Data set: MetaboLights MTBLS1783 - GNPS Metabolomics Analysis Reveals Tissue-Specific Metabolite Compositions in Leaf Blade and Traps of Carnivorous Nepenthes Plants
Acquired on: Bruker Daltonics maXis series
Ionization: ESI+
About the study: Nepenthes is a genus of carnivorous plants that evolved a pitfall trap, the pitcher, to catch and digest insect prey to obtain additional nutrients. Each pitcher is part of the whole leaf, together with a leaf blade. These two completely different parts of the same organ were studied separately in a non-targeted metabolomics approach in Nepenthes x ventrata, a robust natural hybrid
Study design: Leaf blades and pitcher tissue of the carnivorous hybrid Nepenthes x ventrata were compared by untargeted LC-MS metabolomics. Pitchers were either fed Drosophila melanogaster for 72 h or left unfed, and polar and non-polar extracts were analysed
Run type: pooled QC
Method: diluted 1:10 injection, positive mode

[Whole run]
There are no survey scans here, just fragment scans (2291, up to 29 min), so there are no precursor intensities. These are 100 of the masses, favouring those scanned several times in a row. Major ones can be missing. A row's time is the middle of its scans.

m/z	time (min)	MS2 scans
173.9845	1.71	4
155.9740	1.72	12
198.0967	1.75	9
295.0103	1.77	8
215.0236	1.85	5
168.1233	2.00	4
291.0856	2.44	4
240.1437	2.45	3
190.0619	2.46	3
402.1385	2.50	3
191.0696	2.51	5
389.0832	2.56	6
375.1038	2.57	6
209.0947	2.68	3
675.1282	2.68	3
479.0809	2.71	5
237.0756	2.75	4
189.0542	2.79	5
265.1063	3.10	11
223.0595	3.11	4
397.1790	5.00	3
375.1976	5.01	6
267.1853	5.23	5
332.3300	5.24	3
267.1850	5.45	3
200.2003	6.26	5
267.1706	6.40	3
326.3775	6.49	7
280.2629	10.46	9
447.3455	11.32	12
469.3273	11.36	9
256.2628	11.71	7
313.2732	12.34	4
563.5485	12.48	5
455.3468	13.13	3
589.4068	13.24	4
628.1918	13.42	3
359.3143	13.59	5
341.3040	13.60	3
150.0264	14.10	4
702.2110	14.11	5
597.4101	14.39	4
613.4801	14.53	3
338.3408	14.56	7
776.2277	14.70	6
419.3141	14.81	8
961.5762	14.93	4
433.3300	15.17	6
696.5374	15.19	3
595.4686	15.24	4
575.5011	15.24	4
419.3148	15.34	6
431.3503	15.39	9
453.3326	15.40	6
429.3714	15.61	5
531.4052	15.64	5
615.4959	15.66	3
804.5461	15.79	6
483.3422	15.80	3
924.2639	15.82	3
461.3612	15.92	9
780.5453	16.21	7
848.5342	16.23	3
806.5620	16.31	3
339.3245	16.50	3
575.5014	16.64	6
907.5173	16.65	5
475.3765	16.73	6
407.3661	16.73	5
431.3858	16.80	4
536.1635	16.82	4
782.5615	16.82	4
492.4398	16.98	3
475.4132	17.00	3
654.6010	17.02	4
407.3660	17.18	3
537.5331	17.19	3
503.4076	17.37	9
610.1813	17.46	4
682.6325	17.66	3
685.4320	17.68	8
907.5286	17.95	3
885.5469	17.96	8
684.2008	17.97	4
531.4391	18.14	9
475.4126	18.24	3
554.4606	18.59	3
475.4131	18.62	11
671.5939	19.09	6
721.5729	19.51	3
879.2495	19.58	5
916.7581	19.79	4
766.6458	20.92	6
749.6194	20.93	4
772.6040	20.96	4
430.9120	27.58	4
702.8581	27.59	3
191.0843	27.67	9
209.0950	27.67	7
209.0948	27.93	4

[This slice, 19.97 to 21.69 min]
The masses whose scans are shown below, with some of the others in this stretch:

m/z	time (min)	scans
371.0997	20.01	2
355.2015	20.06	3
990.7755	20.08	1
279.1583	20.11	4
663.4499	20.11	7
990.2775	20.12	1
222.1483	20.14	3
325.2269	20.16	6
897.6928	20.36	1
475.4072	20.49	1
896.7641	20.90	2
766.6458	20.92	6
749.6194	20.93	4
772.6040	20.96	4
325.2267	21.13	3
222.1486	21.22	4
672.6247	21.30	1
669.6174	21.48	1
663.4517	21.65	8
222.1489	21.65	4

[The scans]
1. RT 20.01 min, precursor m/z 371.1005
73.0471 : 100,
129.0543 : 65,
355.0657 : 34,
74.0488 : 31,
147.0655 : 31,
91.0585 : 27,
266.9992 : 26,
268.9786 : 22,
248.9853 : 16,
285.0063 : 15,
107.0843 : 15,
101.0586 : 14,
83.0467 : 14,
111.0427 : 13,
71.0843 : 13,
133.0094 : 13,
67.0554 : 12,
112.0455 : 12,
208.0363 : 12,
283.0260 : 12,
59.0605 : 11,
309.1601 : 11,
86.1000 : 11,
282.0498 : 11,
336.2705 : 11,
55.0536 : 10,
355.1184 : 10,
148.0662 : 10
Fragments with one fitting formula: 59.0605 C2H7N2+, 55.0536 C4H7+.

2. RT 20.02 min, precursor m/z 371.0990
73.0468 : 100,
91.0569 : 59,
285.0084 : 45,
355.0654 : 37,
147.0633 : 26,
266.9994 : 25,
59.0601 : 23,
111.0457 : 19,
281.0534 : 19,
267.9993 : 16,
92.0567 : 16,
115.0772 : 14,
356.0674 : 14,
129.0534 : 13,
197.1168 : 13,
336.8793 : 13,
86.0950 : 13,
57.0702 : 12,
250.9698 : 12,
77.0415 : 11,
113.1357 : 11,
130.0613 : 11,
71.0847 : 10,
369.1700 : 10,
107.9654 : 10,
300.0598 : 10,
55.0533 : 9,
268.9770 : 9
Fragments with one fitting formula: 59.0601 C2H7N2+, 57.0702 C4H9+.

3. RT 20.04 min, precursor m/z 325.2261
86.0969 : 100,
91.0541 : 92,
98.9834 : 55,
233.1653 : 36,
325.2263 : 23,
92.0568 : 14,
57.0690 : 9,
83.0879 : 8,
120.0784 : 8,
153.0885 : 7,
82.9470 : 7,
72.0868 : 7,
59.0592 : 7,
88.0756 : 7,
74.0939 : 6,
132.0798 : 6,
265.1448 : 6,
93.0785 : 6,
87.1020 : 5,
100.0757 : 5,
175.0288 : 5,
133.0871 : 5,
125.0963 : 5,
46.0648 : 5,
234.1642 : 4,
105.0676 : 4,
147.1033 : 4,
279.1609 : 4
Assigned product ions: 233.1653 C14H21N2O+, 91.0541 C7H7+, 86.0969 C5H12N+. [M]+ of C21H29N2O, probably Denatonium, CC[N+](CC)(CC(=O)Nc1c(C)cccc1C)Cc1ccccc1. Confidence 0.86. Class: Carboxylic acids and derivatives.
Possible structures for C21H29N2O [M]+ (probability): Denatonium, CC[N+](CC)(CC(=O)Nc1c(C)cccc1C)Cc1ccccc1: 86%; other: 14%

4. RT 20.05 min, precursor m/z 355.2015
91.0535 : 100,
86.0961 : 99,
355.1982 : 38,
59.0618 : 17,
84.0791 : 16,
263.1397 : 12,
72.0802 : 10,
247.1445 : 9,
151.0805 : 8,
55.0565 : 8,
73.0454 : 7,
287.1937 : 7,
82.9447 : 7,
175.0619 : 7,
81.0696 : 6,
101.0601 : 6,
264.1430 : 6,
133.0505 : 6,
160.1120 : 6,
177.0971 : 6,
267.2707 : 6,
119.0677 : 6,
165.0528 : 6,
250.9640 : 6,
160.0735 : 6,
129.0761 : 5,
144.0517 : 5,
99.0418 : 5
Candidate ion formulas, none certain: C21H27N2O3+, score 0.13. Fragments with one fitting formula: 101.0601 C5H9O2+, 91.0535 C7H7+, 86.0961 C5H12N+, 81.0696 C6H9+, 72.0802 C4H10N+. Possible markers: 91.0535 (benzyl or tropylium), 86.0961 (leucine or isoleucine immonium).

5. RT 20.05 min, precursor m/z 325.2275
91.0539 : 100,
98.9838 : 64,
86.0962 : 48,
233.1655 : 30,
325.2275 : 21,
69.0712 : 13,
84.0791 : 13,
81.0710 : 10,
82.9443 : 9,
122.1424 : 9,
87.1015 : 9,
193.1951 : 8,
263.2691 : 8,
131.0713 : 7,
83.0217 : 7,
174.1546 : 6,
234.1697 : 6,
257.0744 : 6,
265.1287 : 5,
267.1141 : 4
Tentatively Denatonium, CC[N+](CC)(CC(=O)Nc1c(C)cccc1C)Cc1ccccc1 (C21H29N2O, [M]+). A better scan would help confirm this. Confidence 0.63.
Possible structures for C21H29N2O [M]+ (probability): Denatonium, CC[N+](CC)(CC(=O)Nc1c(C)cccc1C)Cc1ccccc1: 63%; other: 37%

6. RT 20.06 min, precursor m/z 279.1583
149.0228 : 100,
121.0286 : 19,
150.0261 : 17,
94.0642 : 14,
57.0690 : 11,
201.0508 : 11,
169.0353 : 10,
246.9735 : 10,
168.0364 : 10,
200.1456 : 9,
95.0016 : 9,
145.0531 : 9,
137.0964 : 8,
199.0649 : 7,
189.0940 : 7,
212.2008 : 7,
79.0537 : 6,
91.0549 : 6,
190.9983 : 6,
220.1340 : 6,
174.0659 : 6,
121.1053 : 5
Fragments: 149.0228 C8H5O3+, 137.0964 C9H13O+, 121.0286 C7H5O2+, 91.0549 C7H7+, 79.0537 C6H7+, 57.0690 C4H9+. C16H23O4+; most likely C16H22O4 as [M+H]+. No structure assigned. Confidence 0.89. Class: Benzene and substituted derivatives.
Possible structures for C16H22O4 [M+H]+ (probability): Dibutyl phthalate, CCCCOC(=O)c1ccccc1C(=O)OCCCC: 29%; Diisobutyl phthalate, CC(C)COC(=O)c1ccccc1C(=O)OCC(C)C: 10%; Octyl hydrogen phthalate, CCCCCCCCOC(=O)c1ccccc1C(=O)O: 3%; other: 58%

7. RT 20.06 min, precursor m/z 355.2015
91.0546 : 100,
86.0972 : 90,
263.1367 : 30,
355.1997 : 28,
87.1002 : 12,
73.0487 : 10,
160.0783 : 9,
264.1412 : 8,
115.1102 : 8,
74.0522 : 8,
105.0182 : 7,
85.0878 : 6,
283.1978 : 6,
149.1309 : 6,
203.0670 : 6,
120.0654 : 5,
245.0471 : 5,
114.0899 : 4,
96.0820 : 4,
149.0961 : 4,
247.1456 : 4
Fragments with one fitting formula: 120.0654 C4H10NO3+, 105.0182 C3H5O4+, 91.0546 C7H7+, 86.0972 C5H12N+. Possible markers: 91.0546 (benzyl or tropylium), 86.0972 (leucine or isoleucine immonium).

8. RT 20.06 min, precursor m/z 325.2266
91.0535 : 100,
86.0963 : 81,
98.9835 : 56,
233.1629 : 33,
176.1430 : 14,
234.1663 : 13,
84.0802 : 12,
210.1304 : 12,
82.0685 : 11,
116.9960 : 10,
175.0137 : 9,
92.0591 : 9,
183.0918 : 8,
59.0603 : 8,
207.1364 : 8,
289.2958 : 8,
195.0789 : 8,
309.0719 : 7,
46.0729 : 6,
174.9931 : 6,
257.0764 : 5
[M]+ of C21H29N2O, probably Denatonium, CC[N+](CC)(CC(=O)Nc1c(C)cccc1C)Cc1ccccc1. Confidence 0.84. Class: Carboxylic acids and derivatives. A better scan would help confirm this.
Possible structures for C21H29N2O [M]+ (probability): Denatonium, CC[N+](CC)(CC(=O)Nc1c(C)cccc1C)Cc1ccccc1: 84%; other: 16%

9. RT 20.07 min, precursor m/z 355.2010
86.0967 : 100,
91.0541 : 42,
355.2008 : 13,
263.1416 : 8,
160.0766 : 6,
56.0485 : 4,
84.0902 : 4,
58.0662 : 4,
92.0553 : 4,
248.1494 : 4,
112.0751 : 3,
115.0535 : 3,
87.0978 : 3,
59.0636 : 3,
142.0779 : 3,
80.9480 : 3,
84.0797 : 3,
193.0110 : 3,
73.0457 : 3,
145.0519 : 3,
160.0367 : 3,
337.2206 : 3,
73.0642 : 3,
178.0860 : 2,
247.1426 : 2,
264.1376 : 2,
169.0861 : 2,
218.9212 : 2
Candidate ion formulas, none certain: C21H27N2O3+, score 0.44. Fragments with one fitting formula: 91.0541 C7H7+, 86.0967 C5H12N+. Possible markers: 91.0541 (benzyl or tropylium), 86.0967 (leucine or isoleucine immonium).

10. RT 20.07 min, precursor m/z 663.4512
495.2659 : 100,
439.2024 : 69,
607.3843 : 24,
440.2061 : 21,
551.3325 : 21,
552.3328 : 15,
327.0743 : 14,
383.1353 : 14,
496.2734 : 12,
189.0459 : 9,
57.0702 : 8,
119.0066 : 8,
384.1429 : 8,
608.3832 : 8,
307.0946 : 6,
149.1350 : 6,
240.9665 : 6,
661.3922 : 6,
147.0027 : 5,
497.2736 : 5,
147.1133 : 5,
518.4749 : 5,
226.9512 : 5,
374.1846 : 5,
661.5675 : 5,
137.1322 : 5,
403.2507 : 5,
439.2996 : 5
Peaks explained: 495.2659 C30H40O4P+, 439.2996 C32H39O+, 439.2024 C26H32O4P+, 137.1322 C10H17+, 57.0702 C4H9+. [M+H]+ of C42H63O4P; a weak lead is Tris(2,4-di-tert-butylphenyl)phosphate, CC(C)(C)c1ccc(OP(=O)(Oc2ccc(C(C)(C)C)cc2C(C)(C)C)Oc2ccc(C(C)(C)C)cc2C(C)(C)C)c(C(C)(C)C)c1 or something close to it. Confidence 0.58. Class: Organic phosphoric acids and derivatives.
Possible structures for C42H63O4P [M+H]+ (probability): Tris(2,4-di-tert-butylphenyl)phosphate, CC(C)(C)c1ccc(OP(=O)(Oc2ccc(C(C)(C)C)cc2C(C)(C)C)Oc2ccc(C(C)(C)C)cc2C(C)(C)C)c(C(C)(C)C)c1: 39%; tris(2,6-ditert-butylphenyl) phosphate, CC(C)(C)c1cccc(C(C)(C)C)c1OP(=O)(Oc1c(C(C)(C)C)cccc1C(C)(C)C)Oc1c(C(C)(C)C)cccc1C(C)(C)C: 9%; tris(2,5-ditert-butylphenyl) phosphate, CC(C)(C)c1ccc(C(C)(C)C)c(OP(=O)(Oc2cc(C(C)(C)C)ccc2C(C)(C)C)Oc2cc(C(C)(C)C)ccc2C(C)(C)C)c1: 4%; tris(2,3-ditert-butylphenyl) phosphate, CC(C)(C)c1cccc(OP(=O)(Oc2cccc(C(C)(C)C)c2C(C)(C)C)Oc2cccc(C(C)(C)C)c2C(C)(C)C)c1C(C)(C)C: 4%; other: 44%

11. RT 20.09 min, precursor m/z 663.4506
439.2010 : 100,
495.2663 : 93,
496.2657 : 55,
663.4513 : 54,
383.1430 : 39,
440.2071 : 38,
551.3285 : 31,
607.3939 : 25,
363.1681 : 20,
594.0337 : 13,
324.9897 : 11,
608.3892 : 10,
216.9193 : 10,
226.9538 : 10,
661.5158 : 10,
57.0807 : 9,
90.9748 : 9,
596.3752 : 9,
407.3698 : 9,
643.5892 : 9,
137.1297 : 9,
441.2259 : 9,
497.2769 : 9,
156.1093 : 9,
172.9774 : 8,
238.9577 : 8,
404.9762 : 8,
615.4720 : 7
Fragment formulas: 607.3939 C38H56O4P+, 551.3285 C34H48O4P+, 495.2663 C30H40O4P+. Composition C42H64O4P+; not identified further.

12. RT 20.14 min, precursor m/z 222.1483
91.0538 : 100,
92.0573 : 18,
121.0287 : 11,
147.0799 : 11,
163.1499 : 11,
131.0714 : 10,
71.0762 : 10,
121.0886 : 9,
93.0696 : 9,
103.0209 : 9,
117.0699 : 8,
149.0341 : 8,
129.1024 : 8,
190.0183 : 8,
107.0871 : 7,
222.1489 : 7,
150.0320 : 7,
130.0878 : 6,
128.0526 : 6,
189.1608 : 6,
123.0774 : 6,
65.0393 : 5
Assigned product ions: 147.0799 C10H11O+, 121.0287 C7H5O2+, 91.0538 C7H7+. Composition C13H20NO2+; not identified further. Confidence 0.95.

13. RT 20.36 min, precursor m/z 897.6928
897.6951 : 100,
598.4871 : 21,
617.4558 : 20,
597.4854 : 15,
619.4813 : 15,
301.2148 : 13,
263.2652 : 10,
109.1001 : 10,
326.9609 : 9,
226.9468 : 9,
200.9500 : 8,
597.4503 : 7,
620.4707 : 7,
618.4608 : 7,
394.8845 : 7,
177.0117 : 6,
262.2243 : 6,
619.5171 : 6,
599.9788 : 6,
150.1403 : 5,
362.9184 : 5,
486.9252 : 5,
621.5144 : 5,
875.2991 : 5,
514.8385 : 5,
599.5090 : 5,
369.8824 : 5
Composition C57H94NaO6+; not identified further. This ion alone may not settle the call.

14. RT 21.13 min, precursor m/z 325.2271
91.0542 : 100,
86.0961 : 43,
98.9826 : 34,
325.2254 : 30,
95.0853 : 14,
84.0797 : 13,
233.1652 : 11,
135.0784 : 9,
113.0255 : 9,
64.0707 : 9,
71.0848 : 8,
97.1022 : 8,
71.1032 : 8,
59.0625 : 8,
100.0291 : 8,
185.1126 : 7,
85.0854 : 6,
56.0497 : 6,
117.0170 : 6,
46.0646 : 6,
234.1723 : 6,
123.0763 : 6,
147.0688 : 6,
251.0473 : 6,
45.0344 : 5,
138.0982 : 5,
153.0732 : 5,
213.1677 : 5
Assigned ions: 91.0542 C7H7+, 86.0961 C5H12N+. Composition C21H29N2O+; not identified further. Confidence 0.97.

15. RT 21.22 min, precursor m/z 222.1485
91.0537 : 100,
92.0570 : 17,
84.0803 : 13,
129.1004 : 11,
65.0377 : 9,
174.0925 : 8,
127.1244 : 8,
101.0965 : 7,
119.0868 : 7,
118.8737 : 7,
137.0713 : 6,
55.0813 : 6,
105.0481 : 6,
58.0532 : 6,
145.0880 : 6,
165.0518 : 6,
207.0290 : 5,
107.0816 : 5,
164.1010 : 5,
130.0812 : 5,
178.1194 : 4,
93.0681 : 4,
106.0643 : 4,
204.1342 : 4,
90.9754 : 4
Fragments: 101.0965 C6H13O+, 91.0537 C7H7+, 84.0803 C5H10N+, 65.0377 C5H5+. Composition C13H20NO2+; not identified further. Confidence 0.95.

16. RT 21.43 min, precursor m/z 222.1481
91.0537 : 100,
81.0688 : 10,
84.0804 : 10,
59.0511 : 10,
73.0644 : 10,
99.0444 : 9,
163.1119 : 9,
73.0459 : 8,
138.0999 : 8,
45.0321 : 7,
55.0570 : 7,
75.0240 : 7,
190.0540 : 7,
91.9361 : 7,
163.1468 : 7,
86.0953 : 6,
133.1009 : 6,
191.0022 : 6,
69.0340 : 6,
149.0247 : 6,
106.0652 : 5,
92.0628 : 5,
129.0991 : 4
Fragments: 91.0537 C7H7+, 84.0804 C5H10N+, 73.0644 C4H9O+. Composition C13H20NO2+; not identified further. Confidence 0.96.

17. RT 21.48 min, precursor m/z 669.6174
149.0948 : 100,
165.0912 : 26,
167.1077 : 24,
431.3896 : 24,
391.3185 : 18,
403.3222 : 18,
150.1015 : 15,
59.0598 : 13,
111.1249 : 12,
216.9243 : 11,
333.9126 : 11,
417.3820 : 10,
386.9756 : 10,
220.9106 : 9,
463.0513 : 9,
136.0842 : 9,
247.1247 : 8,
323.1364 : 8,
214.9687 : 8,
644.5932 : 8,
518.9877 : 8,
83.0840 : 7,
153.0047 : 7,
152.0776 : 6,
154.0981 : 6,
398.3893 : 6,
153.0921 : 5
Tentative composition C45H81O3+. A better scan would help confirm this.

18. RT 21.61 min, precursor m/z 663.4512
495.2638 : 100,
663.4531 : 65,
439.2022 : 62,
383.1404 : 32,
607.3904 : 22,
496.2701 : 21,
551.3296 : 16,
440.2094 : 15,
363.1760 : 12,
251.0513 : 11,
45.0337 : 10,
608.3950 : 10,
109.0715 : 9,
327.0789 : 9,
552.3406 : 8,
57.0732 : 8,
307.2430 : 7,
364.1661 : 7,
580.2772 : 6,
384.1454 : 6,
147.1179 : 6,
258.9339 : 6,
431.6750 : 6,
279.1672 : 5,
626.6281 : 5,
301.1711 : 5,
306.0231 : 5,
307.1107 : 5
Fragments: 495.2638 C30H40O4P+, 439.2022 C26H32O4P+, 383.1404 C22H24O4P+. Tentative: Tris(2,4-di-tert-butylphenyl)phosphate (C42H63O4P, [M+H]+), c1(OP(=O)(Oc2ccc(C(C)(C)C)cc2C(C)(C)C)Oc2ccc(C(C)(C)C)cc2C(C)(C)C)ccc(C(C)(C)C)cc1C(C)(C)C, or a close isomer. (Organic acids and derivatives / Organic phosphoric acids and derivatives)

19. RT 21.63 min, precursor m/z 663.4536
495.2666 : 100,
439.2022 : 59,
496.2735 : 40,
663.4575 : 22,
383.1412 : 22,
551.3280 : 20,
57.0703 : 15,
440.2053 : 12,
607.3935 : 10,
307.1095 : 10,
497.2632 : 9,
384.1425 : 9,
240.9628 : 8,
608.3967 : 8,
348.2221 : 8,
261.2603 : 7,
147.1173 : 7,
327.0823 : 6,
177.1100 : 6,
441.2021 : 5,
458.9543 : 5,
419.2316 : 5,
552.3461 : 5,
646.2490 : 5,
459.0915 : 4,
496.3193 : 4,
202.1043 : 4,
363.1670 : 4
Peaks explained: 551.3280 C34H48O4P+, 495.2666 C30H40O4P+, 439.2022 C26H32O4P+, 383.1412 C22H24O4P+. Formula C42H63O4P, ion [M+H]+. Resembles Tris(2,4-di-tert-butylphenyl)phosphate (CC(C)(C)c1ccc(OP(=O)(Oc2ccc(C(C)(C)C)cc2C(C)(C)C)Oc2ccc(C(C)(C)C)cc2C(C)(C)C)c(C(C)(C)C)c1) but not peak for peak; possibly an isomer. (Organic acids and derivatives > Organic phosphoric acids and derivatives)

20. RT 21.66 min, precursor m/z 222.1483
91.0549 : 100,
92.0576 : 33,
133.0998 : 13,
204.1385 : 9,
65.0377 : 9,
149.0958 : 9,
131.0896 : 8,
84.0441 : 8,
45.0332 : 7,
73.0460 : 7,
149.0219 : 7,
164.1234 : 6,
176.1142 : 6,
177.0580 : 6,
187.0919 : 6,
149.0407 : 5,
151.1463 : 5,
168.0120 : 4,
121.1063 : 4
Assigned ions: 204.1385 C13H18NO+, 149.0958 C10H13O+, 91.0549 C7H7+, 84.0441 C4H6NO+, 65.0377 C5H5+, 45.0332 C2H5O+. Composition C13H20NO2+; not identified further. Confidence 0.95.

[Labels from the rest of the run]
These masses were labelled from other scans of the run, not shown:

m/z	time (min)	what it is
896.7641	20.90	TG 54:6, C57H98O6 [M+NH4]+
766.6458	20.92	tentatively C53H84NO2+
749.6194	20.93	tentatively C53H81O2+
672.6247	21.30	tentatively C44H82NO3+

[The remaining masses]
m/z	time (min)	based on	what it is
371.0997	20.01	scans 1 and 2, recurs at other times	unassigned (perhaps background, or a peak's tail)
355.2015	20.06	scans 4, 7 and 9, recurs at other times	unassigned (perhaps background, or a peak's tail)
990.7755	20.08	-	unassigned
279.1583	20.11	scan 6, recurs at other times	probably C16H22O4 [M+H]+ (perhaps background, or a peak's tail)
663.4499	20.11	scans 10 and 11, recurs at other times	tentatively Tris(2,4-di-tert-butylphenyl)phosphate or an isomer, C42H63O4P [M+H]+, usually a lab contaminant (perhaps background, or a peak's tail)
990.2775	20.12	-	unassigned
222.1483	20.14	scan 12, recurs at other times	C13H20NO2+ (perhaps background, or a peak's tail)
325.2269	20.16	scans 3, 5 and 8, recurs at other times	likely Denatonium, C21H29N2O [M]+, usually a lab contaminant (perhaps background, or a peak's tail)
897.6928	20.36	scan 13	probably C57H94NaO6+
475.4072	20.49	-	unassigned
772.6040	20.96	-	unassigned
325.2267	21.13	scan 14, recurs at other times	C21H29N2O+ (perhaps background, or a peak's tail)
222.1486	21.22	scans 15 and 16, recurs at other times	C13H20NO2+ (perhaps background, or a peak's tail)
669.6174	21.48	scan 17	tentatively C45H81O3+
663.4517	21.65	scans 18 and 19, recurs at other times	tentatively Tris(2,4-di-tert-butylphenyl)phosphate or an isomer, C42H63O4P [M+H]+, usually a lab contaminant (perhaps background, or a peak's tail)
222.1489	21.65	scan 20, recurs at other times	C13H20NO2+ (perhaps background, or a peak's tail)